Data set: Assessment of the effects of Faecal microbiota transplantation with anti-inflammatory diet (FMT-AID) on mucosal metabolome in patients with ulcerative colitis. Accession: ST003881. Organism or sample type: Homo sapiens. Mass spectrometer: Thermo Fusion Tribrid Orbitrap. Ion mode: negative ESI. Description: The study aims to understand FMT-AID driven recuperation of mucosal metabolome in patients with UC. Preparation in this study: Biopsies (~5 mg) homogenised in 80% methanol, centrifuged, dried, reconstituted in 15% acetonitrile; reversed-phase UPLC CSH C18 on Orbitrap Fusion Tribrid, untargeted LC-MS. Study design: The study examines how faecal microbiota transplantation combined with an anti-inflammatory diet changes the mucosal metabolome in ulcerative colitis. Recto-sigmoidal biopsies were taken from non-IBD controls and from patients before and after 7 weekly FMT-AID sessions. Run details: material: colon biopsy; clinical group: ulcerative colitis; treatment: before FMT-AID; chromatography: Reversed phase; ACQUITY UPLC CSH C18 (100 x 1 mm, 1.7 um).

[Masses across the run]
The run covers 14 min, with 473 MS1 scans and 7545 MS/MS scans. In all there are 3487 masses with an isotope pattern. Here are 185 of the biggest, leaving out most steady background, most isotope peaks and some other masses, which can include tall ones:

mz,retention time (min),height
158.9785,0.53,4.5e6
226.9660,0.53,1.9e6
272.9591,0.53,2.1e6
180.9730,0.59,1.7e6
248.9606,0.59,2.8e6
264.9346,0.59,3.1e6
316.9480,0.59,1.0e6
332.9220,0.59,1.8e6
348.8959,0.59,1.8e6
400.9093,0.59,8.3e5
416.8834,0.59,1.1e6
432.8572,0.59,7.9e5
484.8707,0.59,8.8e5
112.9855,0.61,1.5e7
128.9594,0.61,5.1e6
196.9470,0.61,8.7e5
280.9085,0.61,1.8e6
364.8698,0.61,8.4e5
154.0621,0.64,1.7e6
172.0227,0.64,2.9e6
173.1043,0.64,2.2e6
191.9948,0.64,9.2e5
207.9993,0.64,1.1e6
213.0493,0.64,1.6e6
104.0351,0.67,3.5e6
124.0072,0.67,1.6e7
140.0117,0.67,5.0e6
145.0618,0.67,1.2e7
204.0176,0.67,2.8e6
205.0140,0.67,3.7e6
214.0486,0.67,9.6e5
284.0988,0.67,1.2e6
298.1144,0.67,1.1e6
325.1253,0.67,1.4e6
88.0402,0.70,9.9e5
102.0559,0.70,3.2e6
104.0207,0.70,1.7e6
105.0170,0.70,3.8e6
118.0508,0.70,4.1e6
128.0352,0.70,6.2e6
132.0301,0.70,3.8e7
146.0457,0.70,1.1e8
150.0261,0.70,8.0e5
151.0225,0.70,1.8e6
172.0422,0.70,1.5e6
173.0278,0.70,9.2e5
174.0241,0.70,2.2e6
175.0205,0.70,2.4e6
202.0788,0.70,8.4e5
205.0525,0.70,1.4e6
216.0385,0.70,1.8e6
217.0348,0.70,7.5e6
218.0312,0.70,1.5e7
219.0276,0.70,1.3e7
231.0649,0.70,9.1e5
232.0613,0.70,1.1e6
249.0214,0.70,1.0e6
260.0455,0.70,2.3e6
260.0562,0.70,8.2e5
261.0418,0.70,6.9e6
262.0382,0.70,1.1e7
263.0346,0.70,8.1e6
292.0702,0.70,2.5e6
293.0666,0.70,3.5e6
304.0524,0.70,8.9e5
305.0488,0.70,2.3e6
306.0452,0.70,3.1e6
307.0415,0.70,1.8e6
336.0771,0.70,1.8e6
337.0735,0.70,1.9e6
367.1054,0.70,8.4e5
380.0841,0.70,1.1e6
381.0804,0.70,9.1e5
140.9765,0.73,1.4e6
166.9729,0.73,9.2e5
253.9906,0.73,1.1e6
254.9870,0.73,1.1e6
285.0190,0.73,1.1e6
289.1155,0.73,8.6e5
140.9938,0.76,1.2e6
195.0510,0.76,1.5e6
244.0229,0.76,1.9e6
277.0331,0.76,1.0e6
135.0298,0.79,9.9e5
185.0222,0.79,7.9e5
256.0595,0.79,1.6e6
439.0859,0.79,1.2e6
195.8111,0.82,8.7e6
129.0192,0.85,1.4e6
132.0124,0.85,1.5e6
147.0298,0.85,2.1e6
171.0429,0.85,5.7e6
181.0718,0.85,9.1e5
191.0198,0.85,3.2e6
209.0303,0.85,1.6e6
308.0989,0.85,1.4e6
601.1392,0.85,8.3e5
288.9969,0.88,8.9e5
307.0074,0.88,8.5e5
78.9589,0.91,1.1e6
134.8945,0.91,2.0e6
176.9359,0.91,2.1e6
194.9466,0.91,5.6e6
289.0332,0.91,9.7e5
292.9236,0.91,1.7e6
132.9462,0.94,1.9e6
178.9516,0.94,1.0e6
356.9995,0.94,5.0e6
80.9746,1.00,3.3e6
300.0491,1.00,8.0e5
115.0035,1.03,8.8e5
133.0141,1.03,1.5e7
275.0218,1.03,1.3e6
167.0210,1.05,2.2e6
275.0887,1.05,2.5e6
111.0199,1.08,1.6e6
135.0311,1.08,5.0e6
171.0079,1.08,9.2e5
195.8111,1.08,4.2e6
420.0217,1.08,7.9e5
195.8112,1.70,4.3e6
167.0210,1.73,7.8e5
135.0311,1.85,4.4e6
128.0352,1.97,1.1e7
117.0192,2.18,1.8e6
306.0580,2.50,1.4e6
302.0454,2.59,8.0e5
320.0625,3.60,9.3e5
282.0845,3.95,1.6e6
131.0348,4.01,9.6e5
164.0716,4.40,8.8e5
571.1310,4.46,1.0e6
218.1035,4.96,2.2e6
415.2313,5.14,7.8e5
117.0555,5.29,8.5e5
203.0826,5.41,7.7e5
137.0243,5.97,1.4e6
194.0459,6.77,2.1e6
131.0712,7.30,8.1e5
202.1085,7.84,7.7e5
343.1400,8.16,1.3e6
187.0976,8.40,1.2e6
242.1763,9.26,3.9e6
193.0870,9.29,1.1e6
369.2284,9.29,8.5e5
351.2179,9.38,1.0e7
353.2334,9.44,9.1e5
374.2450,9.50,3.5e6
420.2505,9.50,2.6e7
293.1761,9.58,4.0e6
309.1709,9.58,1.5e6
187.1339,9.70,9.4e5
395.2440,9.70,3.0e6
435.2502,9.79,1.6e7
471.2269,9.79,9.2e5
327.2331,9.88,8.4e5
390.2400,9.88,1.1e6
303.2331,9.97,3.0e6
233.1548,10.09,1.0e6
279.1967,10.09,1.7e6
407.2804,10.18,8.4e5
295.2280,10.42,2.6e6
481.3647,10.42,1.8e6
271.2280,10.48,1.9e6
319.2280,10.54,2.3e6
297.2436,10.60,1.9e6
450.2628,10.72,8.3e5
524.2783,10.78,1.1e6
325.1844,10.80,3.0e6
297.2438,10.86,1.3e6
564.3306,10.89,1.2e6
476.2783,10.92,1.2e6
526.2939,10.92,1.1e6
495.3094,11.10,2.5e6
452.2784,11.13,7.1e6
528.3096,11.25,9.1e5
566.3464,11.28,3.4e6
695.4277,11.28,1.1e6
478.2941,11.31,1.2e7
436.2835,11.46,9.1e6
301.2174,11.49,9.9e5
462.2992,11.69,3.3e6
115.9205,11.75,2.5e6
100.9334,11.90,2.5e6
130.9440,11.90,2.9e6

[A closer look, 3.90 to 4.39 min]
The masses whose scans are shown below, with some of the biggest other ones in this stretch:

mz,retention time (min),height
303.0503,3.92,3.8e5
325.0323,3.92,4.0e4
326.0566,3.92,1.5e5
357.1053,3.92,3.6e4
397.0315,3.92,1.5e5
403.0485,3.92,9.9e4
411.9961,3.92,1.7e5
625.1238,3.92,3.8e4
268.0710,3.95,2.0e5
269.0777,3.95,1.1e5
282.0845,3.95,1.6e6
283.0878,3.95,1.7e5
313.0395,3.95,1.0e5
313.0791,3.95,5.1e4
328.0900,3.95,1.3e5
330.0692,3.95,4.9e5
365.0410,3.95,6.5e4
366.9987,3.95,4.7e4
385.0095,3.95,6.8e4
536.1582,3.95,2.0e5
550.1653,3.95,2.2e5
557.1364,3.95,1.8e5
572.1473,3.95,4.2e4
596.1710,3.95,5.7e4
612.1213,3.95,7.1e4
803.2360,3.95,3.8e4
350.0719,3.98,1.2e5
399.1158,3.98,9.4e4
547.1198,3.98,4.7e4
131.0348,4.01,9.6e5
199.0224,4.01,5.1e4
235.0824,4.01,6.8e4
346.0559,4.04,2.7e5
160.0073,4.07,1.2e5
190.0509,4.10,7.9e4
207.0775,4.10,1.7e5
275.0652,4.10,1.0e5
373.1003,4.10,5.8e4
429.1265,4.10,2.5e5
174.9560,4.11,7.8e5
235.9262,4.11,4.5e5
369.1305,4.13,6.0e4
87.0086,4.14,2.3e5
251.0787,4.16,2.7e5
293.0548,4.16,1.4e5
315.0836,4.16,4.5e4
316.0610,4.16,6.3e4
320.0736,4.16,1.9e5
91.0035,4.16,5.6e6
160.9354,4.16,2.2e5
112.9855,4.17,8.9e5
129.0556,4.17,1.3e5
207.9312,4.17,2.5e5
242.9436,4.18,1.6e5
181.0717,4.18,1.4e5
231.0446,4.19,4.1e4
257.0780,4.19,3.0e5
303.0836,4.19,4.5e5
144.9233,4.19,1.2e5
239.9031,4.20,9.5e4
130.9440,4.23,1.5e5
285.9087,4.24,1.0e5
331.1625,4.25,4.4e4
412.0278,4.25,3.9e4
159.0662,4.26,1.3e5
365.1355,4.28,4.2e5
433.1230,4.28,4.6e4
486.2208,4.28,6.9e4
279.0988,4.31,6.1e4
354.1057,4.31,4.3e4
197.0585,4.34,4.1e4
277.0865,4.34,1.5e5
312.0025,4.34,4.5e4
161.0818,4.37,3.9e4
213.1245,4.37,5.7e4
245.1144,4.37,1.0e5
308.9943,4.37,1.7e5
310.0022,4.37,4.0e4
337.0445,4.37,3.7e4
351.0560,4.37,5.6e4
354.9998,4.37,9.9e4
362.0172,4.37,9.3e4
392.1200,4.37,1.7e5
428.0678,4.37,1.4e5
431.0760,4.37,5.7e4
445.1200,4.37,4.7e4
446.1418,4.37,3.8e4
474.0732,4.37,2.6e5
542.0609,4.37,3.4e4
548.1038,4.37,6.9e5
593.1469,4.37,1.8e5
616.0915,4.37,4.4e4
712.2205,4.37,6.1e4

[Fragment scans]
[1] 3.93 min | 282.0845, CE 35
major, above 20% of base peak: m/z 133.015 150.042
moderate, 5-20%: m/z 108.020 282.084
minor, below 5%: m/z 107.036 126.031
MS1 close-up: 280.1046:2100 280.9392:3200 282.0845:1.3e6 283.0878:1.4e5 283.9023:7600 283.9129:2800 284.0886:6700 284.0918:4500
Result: Peaks explained: 150.042 C5H4N5O-, 126.031 C4H4N3O2-, 108.020 C4H2N3O-, 107.036 C4H3N4-. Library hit: Guanosine; C10H13N5O5; [M-H]-; N=c1nc(O)c2ncn(C3OC(CO)C(O)C3O)c2[nH]1. A positional isomer or stereoisomer could give the same spectrum.

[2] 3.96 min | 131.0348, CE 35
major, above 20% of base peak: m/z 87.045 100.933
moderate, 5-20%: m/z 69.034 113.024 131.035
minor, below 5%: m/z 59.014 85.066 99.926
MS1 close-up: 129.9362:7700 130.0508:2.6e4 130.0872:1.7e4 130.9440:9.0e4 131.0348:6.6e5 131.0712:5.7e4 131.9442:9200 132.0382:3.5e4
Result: Peaks explained: 113.024 C5H5O3-, 87.045 C4H7O2-, 69.034 C4H5O-. Composition C5H7O4-; not identified further.

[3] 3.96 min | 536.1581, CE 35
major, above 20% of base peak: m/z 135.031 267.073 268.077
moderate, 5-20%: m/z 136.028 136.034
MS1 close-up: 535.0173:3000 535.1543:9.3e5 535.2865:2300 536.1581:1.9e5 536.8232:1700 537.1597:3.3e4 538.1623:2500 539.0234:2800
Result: Composition C20H23N8O10-; not identified further. What was isolated is the M+1 isotope of that ion.

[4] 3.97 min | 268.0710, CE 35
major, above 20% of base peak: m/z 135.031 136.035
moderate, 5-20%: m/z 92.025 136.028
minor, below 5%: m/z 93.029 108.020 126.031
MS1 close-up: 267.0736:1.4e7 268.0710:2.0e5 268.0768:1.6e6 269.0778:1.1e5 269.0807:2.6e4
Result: Unknown. The spectrum may be mixed.

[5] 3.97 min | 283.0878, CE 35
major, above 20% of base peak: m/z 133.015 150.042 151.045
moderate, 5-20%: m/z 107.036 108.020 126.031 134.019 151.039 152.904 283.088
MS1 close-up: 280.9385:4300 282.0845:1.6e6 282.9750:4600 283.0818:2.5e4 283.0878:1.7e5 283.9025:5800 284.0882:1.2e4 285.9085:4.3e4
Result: Mass differences fit C5H8O4 to 151.045. Tentatively Guanosine, Nc1nc2c(ncn2C2OC(CO)C(O)C2O)c(=O)[nH]1 (C10H13N5O5, [M-H]-). What was isolated is the M+1 isotope of that ion.

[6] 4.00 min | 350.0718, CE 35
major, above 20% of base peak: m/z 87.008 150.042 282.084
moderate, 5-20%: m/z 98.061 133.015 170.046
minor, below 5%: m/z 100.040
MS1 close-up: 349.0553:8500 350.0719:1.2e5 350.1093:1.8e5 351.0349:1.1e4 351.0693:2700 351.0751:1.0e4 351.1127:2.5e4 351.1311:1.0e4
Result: Elutes with scan 1, and the two masses fit one molecule, C10H13N5O5, as [M-H]- there and [M-H+HCOONa]- here. Tentatively Guanosine, Nc1nc2c(ncn2C2OC(CO)C(O)C2O)c(=O)[nH]1 (C10H13N5O5, [M-H+HCOONa]-). Another ion of the same compound would help confirm this. The spectrum may be mixed.

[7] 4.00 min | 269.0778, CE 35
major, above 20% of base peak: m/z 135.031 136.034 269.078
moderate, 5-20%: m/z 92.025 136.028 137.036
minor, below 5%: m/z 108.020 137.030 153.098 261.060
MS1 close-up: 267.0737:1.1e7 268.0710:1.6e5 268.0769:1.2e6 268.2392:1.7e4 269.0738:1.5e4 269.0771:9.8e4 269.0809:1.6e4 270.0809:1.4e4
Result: Tentative composition C11H13N2O6-. Another ion of the same compound would help confirm this.

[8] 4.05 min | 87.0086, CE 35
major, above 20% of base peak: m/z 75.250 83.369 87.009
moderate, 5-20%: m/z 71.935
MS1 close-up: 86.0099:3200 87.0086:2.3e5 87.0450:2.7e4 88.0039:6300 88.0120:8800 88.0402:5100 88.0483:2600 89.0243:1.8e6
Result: Composition C3H3O3-; not identified further. May be an in-source fragment.

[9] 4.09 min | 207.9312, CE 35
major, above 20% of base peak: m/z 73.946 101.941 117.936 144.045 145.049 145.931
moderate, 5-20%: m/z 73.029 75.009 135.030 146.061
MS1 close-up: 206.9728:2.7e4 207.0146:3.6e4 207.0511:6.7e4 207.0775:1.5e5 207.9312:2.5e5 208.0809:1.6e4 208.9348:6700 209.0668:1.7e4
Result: Reads as iron adduct ion (FeC3H4O7-).

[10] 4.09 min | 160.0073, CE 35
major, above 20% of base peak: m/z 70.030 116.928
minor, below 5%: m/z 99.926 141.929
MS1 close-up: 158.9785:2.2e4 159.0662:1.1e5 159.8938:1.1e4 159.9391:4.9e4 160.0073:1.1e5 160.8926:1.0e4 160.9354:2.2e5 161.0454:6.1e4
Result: Tentatively 3-formyl-1,3-thiazolidine-4-carboxylic acid, O=CN1CSCC1C(=O)O (C5H7NO3S, [M-H]-).
Possible structures for C5H7NO3S [M-H]- (probability):
- 3-formyl-1,3-thiazolidine-4-carboxylic acid, O=CN1CSCC1C(=O)O 0.54
- none of these 0.46

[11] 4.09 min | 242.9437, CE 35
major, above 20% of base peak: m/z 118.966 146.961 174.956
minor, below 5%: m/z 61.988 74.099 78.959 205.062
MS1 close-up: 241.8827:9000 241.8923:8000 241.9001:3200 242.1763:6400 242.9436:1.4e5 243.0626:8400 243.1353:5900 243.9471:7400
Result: Likely inorganic or metal-containing ion. This scan alone may not settle the call.

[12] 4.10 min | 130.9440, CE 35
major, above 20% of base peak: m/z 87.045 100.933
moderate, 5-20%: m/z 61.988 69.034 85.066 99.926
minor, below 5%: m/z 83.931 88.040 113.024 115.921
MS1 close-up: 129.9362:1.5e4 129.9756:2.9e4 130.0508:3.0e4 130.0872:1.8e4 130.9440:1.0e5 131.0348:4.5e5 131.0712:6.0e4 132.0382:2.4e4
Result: Likely inorganic or metal-containing ion. This scan alone may not settle the call. The spectrum may be mixed.

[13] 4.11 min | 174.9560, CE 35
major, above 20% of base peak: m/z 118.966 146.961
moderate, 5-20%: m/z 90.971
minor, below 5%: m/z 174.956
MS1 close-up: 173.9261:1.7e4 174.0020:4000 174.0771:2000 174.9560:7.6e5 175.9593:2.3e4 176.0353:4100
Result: Reads as calcium adduct ion (CaC3H3O6-).

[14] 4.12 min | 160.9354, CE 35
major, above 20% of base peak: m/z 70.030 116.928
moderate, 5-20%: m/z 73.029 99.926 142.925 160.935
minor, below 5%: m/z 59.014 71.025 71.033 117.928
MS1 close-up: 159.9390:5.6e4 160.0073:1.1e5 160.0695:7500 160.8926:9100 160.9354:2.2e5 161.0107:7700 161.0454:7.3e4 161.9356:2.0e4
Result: Likely inorganic or metal-containing ion.

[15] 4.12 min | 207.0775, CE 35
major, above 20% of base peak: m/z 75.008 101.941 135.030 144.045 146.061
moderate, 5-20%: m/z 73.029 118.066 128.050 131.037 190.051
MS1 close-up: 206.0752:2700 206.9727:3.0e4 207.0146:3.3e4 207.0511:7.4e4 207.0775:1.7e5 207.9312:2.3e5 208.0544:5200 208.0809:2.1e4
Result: Mass differences fit NH3 to 190.051. Assigned product ions: 190.051 C10H8NO3-, 146.061 C9H8NO-, 144.045 C9H6NO-, 128.050 C9H6N-, 75.008 C2H3O3-, 73.029 C3H5O2-. [M-H]- of C10H12N2O3, probably Kynurenine, Nc1ccccc1C(=O)CC(N)C(=O)O.
Possible structures for C10H12N2O3 [M-H]- (probability):
- Kynurenine, Nc1ccccc1C(=O)CC(N)C(=O)O 0.87
- none of these 0.13

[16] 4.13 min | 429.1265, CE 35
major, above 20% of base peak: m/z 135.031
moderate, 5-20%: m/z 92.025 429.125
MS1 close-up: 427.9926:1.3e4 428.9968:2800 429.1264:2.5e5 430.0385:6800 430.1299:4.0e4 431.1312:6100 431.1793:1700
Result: [M-H]- of C16H22N4O10; a weak lead is O=c1[nH]cnc2c1ncn2C1OC(CO)C(OC2OC(CO)C(O)C(O)C2O)C1O or something close to it.
Possible structures for C16H22N4O10 [M-H]- (probability):
- O=c1[nH]cnc2c1ncn2C1OC(CO)C(OC2OC(CO)C(O)C(O)C2O)C1O 0.14
- none of these 0.86

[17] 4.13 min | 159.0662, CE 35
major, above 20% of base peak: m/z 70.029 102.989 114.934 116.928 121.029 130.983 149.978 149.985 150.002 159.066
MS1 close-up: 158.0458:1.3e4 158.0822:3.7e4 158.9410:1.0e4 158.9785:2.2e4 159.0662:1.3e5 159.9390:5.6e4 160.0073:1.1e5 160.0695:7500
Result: Tentative composition C7H11O4-. Much of the strong signal is not assigned to this ion.

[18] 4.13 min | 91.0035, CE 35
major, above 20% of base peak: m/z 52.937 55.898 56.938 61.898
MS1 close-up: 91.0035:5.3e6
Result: Likely inorganic or metal-containing ion.

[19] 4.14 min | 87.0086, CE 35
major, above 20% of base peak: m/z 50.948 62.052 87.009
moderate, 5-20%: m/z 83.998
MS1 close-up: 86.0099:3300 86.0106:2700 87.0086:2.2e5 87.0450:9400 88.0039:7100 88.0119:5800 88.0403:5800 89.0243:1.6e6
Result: Composition C3H3O3-; not identified further. May be an in-source fragment.

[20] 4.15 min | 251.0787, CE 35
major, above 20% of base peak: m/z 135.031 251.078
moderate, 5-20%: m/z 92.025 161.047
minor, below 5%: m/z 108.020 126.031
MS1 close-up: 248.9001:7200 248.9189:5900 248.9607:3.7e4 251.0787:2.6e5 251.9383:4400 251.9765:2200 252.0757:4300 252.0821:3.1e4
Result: [M-H]- of Deoxyinosine (C10H12N4O4); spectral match. O=c1[nH]cnc2c1ncn2C1CC(O)C(CO)O1

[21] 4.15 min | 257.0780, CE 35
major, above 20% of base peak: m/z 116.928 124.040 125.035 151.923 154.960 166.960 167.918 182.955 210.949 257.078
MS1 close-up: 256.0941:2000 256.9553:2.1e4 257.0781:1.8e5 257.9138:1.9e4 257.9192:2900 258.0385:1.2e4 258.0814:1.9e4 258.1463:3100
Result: Mass differences fit C5H8O4 to 125.035. Composition C10H13N2O6-; not identified further. Another ion of the same compound would help confirm this. Much of the strong signal is not assigned to this ion.

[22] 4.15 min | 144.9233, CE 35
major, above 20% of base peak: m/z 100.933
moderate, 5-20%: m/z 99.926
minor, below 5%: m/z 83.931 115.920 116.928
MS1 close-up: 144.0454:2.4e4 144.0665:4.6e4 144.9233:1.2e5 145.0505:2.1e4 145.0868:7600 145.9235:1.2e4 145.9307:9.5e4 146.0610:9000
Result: Likely inorganic or metal-containing ion.

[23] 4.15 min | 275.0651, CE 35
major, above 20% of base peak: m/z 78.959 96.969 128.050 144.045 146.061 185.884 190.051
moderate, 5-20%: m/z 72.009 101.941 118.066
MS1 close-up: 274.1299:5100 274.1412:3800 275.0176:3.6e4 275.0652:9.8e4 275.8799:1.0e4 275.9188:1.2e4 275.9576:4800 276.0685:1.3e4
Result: Comes out with scan 15, and together they fit one molecule, C10H12N2O3, as [M-H]- there and [M-H+HCOONa]- here. [M-H+HCOONa]- of C10H12N2O3, probably Kynurenine, Nc1ccccc1C(=O)CC(N)C(=O)O. Another ion of the same compound would help confirm this.

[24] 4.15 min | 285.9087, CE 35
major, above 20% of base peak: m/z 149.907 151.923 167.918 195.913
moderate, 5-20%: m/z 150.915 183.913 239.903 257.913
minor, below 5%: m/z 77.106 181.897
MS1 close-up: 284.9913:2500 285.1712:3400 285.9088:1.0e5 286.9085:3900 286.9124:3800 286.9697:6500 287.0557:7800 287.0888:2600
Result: Likely inorganic or metal-containing ion.

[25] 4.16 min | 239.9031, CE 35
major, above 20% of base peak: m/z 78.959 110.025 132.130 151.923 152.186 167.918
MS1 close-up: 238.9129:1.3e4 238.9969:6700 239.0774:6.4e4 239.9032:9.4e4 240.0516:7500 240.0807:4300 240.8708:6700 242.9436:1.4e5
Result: Likely inorganic or metal-containing ion.

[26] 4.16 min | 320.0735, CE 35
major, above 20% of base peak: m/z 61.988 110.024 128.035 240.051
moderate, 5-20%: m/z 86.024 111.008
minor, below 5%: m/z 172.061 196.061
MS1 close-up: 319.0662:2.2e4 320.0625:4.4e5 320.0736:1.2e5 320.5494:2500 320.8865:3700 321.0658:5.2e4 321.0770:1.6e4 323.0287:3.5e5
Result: Elutes with scan 21, and the two masses fit one molecule, C10H14N2O6, as [M-H]- there and [M+NO3]- here. Going by this scan only: Tentative formulas, best first: C10H14N3O9- 0.98. If C10H14N3O9-: fragments: 128.035 C5H6NO3-, 111.008 C5H3O3-, 110.024 C5H4NO2-, 86.024 C3H4NO2-. The spectrum may be mixed.

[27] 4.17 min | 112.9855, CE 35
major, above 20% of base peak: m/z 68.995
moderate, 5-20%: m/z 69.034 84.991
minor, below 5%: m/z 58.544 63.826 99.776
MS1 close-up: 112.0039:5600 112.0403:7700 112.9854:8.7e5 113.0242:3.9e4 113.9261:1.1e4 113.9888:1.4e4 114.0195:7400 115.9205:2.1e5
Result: Mass differences fit CO2 to 68.995. Fragment formulas: 84.991 CF3O-, 68.995 CF3-. [M-H]- of C2HF3O2, probably Trifluoroacetic acid, O=C(O)C(F)(F)F.
Possible structures for C2HF3O2 [M-H]- (probability):
- Trifluoroacetic acid, O=C(O)C(F)(F)F 0.81
- none of these 0.19

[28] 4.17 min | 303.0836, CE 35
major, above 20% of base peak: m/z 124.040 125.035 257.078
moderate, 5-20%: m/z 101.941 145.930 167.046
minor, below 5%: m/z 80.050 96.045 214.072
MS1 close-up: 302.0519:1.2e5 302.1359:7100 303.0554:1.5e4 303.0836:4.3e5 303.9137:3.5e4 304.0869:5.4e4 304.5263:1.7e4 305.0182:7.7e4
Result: Appears at about the same time as scan 21, and the two masses fit one molecule, C10H14N2O6, as [M-H]- there and [M+HCOO]- here. Fragments: 257.078 C10H13N2O6-, 214.072 C9H12NO5-, 167.046 C7H7N2O3-, 125.035 C5H5N2O2-, 124.040 C6H6NO2-. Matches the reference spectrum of 5-Methyluridine. Formula C10H14N2O6, ion [M+HCOO]-, structure Cc1cn(C2OC(CO)C(O)C2O)c(=O)[nH]c1=O. Isomers are not excluded.

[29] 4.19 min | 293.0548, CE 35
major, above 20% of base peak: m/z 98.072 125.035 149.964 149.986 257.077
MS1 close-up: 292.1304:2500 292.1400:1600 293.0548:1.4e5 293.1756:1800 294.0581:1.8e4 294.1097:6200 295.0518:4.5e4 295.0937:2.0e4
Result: Comes out with scan 28, and the two masses fit one molecule, C10H14N2O6, as [M+HCOO]- there and [M+Cl]- here. Mass differences fit HCl to 257.077. Fragment formulas: 257.077 C10H13N2O6-, 125.035 C5H5N2O2-. Tentatively 5-Methyluridine, Cc1cn(C2OC(CO)C(O)C2O)c(=O)[nH]c1=O (C10H14N2O6, [M+Cl]-).

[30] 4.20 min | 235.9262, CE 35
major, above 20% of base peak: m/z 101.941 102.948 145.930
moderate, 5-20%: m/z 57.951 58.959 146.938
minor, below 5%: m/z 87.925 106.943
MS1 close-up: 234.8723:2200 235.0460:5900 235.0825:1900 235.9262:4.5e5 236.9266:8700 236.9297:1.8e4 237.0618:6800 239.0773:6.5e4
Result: Likely inorganic or metal-containing ion.

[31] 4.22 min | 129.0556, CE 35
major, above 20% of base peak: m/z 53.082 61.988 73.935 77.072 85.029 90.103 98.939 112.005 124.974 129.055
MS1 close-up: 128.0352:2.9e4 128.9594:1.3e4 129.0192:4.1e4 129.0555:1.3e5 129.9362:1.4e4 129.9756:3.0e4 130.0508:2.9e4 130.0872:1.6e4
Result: Tentative composition C6H9O3-. This scan alone may not settle the call. Much of the strong signal is not assigned to this ion.

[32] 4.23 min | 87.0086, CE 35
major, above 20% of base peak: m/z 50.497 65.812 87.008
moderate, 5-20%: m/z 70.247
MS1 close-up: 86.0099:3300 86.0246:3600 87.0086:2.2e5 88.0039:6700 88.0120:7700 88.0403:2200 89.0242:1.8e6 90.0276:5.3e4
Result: Composition C3H3O3-; not identified further. May be an in-source fragment.

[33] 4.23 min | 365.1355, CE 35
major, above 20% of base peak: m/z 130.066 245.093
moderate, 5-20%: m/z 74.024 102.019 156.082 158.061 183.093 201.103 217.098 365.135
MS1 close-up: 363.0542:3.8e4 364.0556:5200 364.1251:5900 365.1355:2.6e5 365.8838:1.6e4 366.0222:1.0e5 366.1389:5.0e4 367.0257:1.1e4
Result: Peaks explained: 245.093 C13H13N2O3-, 217.098 C12H13N2O2-, 183.093 C12H11N2-, 158.061 C10H8NO-, 130.066 C9H8N-, 74.024 C2H4NO2-. Tentatively Tryptophan 2-C-mannoside, NC(Cc1c(C2OC(CO)C(O)C(O)C2O)[nH]c2ccccc12)C(=O)O (C17H22N2O7, [M-H]-).
Possible structures for C17H22N2O7 [M-H]- (probability):
- Tryptophan 2-C-mannoside, NC(Cc1c(C2OC(CO)C(O)C(O)C2O)[nH]c2ccccc12)C(=O)O 0.65
- O=C(O)C1Cc2c([nH]c3ccccc23)C(C(O)C(O)C(O)C(O)CO)N1 0.05
- NC(Cc1c[nH]c2ccccc12)C(=O)C(O)C(=O)C(O)C(O)C(O)CO 0.03
- none of these 0.27

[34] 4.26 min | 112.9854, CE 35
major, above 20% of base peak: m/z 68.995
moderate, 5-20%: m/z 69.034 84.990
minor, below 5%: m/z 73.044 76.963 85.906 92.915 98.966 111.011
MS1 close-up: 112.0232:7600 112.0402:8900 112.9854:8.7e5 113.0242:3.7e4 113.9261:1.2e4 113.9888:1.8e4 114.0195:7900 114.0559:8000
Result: Mass differences fit CO to 84.990, CO2 to 68.995. Fragment formulas: 84.990 CF3O-, 68.995 CF3-. [M-H]- of C2HF3O2, probably Trifluoroacetic acid, O=C(O)C(F)(F)F.
Possible structures for C2HF3O2 [M-H]- (probability):
- Trifluoroacetic acid, O=C(O)C(F)(F)F 0.81
- none of these 0.19

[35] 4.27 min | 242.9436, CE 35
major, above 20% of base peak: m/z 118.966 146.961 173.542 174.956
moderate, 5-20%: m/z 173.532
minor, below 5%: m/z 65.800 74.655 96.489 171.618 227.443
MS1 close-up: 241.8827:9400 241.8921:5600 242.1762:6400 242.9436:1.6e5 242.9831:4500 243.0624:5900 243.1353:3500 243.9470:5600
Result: Likely inorganic or metal-containing ion. This scan alone may not settle the call.

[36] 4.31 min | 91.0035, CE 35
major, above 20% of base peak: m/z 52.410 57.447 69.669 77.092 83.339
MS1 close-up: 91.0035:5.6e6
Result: Likely inorganic or metal-containing ion. This scan alone may not settle the call.

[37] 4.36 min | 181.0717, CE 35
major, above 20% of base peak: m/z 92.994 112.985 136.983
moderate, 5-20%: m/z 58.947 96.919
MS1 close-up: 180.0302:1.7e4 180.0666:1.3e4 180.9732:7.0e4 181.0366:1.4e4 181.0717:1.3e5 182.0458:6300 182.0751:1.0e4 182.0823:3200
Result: Tentative composition C6H13O6-. Much of the strong signal is not assigned to this ion.

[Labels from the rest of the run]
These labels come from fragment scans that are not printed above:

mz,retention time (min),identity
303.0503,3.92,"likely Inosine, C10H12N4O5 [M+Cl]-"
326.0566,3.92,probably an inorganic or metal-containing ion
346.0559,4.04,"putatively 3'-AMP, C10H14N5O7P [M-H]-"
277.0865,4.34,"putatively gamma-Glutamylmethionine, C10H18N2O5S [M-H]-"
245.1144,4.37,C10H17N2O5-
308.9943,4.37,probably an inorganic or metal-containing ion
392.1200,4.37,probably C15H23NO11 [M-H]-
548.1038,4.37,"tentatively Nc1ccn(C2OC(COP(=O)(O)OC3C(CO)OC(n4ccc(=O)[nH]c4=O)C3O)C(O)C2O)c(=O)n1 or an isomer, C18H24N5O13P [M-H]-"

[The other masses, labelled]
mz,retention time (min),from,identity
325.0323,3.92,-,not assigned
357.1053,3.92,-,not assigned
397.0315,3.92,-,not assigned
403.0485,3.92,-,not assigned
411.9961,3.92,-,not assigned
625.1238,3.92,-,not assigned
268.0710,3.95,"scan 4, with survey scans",probably an isotope peak of 267.0737
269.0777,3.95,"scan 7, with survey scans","probably an isotope peak of 267.0737, and not the ion that its scan alone suggests"
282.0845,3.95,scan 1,"putatively Guanosine, C10H13N5O5 [M-H]-"
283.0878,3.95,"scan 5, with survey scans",probably an isotope peak of 282.0845
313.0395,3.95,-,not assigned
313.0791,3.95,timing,probably [M+HCOO]- of the molecule that gives 303.0503 (likely Inosine)
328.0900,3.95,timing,probably [M+HCOO]- of the molecule that gives 282.0845 (putatively Guanosine)
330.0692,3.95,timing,probably [M+NO3]- of the molecule that gives 303.0503 (likely Inosine)
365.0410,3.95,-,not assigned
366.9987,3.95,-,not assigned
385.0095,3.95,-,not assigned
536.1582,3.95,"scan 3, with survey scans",probably an isotope peak of 535.1544
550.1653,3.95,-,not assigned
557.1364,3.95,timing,probably [2M+Na-2H]- of the molecule that gives 303.0503 (likely Inosine)
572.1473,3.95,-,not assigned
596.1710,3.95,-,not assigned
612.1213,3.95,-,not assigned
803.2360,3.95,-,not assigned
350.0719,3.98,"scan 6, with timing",probably [M-H+HCOONa]- of the molecule that gives 282.0845 (putatively Guanosine)
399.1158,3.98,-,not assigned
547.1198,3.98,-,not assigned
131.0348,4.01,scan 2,C5H7O4-
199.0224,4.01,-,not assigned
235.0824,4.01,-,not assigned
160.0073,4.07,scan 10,"tentatively 3-formyl-1,3-thiazolidine-4-carboxylic acid, C5H7NO3S [M-H]-"
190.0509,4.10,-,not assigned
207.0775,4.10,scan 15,"likely Kynurenine, C10H12N2O3 [M-H]-"
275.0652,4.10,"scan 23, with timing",probably [M-H+HCOONa]- of the molecule that gives 207.0775 (likely Kynurenine)
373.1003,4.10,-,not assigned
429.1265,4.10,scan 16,"tentatively O=c1[nH]cnc2c1ncn2C1OC(CO)C(OC2OC(CO)C(O)C(O)C2O)C1O or an isomer, C16H22N4O10 [M-H]-"
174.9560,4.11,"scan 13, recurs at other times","probably a calcium adduct ion (perhaps background, or a peak's tail)"
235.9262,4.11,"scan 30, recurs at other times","probably an inorganic or metal-containing ion (perhaps background, or a peak's tail)"
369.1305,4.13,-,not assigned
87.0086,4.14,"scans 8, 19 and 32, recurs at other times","probably C3H3O3- (perhaps background, or a peak's tail)"
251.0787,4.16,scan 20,"putatively Deoxyinosine, C10H12N4O4 [M-H]-"
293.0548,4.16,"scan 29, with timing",probably [M+Cl]- of the molecule that gives 303.0836 (putatively 5-Methyluridine)
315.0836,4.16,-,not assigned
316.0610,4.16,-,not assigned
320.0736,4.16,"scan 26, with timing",probably [M+NO3]- of the molecule that gives 303.0836 (putatively 5-Methyluridine)
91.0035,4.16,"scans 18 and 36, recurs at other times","probably an inorganic or metal-containing ion (perhaps background, or a peak's tail)"
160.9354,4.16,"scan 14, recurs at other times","probably an inorganic or metal-containing ion (perhaps background, or a peak's tail)"
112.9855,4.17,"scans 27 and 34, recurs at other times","likely Trifluoroacetic acid, C2HF3O2 [M-H]-, usually a lab contaminant (perhaps background, or a peak's tail)"
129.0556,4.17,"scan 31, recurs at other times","tentatively C6H9O3- (the spectrum may be mixed) (perhaps background, or a peak's tail)"
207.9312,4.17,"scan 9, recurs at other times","probably an iron adduct ion (perhaps background, or a peak's tail)"
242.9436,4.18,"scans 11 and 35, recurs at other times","probably an inorganic or metal-containing ion (perhaps background, or a peak's tail)"
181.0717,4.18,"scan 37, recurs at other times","tentatively C6H13O6- (the spectrum may be mixed) (perhaps background, or a peak's tail)"
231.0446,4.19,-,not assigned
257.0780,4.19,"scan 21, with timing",probably [M-H]- of the molecule that gives 303.0836 (putatively 5-Methyluridine)
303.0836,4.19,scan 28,"putatively 5-Methyluridine, C10H14N2O6 [M+HCOO]-"
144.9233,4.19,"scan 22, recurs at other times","probably an inorganic or metal-containing ion (perhaps background, or a peak's tail)"
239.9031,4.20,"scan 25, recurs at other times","probably an inorganic or metal-containing ion (perhaps background, or a peak's tail)"
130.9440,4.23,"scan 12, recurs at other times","probably an inorganic or metal-containing ion (perhaps background, or a peak's tail)"
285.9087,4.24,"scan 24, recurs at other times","probably an inorganic or metal-containing ion (perhaps background, or a peak's tail)"
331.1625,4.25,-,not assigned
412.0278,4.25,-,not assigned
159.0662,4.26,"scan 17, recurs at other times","tentatively C7H11O4- (the spectrum may be mixed) (perhaps background, or a peak's tail)"
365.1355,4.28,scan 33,"tentatively Tryptophan 2-C-mannoside, C17H22N2O7 [M-H]-"
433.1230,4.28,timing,probably [M-H+HCOONa]- of the molecule that gives 365.1355 (tentatively Tryptophan 2-C-mannoside)
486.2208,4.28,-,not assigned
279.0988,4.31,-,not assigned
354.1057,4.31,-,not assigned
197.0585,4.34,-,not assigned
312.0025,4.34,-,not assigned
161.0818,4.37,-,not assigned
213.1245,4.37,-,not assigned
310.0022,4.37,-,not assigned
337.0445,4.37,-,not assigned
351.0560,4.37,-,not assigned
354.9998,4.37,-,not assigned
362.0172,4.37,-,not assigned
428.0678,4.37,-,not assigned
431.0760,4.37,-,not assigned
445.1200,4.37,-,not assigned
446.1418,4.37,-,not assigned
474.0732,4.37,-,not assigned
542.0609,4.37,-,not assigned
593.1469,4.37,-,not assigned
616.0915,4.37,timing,probably [M-H+HCOONa]- of the molecule that gives 548.1038 (C18H24N5O13P)
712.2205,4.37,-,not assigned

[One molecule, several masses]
- At 3.92 min, 4 masses probably come from one molecule, likely Inosine (C10H12N4O5): 303.0503 [M+Cl]-, 313.0791 [M+HCOO]-, 330.0692 [M+NO3]- and 557.1364 [2M+Na-2H]-.
- At 3.95 min, 3 masses probably come from one molecule, putatively Guanosine (C10H13N5O5): 282.0845 [M-H]-, 328.0900 [M+HCOO]- and 350.0719 [M-H+HCOONa]-.
- At 4.10 min, 2 masses probably come from one molecule, likely Kynurenine (C10H12N2O3): 207.0775 [M-H]- and 275.0652 [M-H+HCOONa]-.
- At 4.19 min, 4 masses probably come from one molecule, putatively 5-Methyluridine (C10H14N2O6): 303.0836 [M+HCOO]-, 257.0780 [M-H]-, 293.0548 [M+Cl]- and 320.0736 [M+NO3]-.
- At 4.28 min, 2 masses probably come from one molecule, tentatively Tryptophan 2-C-mannoside (C17H22N2O7): 365.1355 [M-H]- and 433.1230 [M-H+HCOONa]-.
- At 4.37 min, 2 masses probably come from one molecule, tentatively Nc1ccn(C2OC(COP(=O)(O)OC3C(CO)OC(n4ccc(=O)[nH]c4=O)C3O)C(O)C2O)c(=O)n1 or an isomer (C18H24N5O13P): 548.1038 [M-H]- and 616.0915 [M-H+HCOONa]-.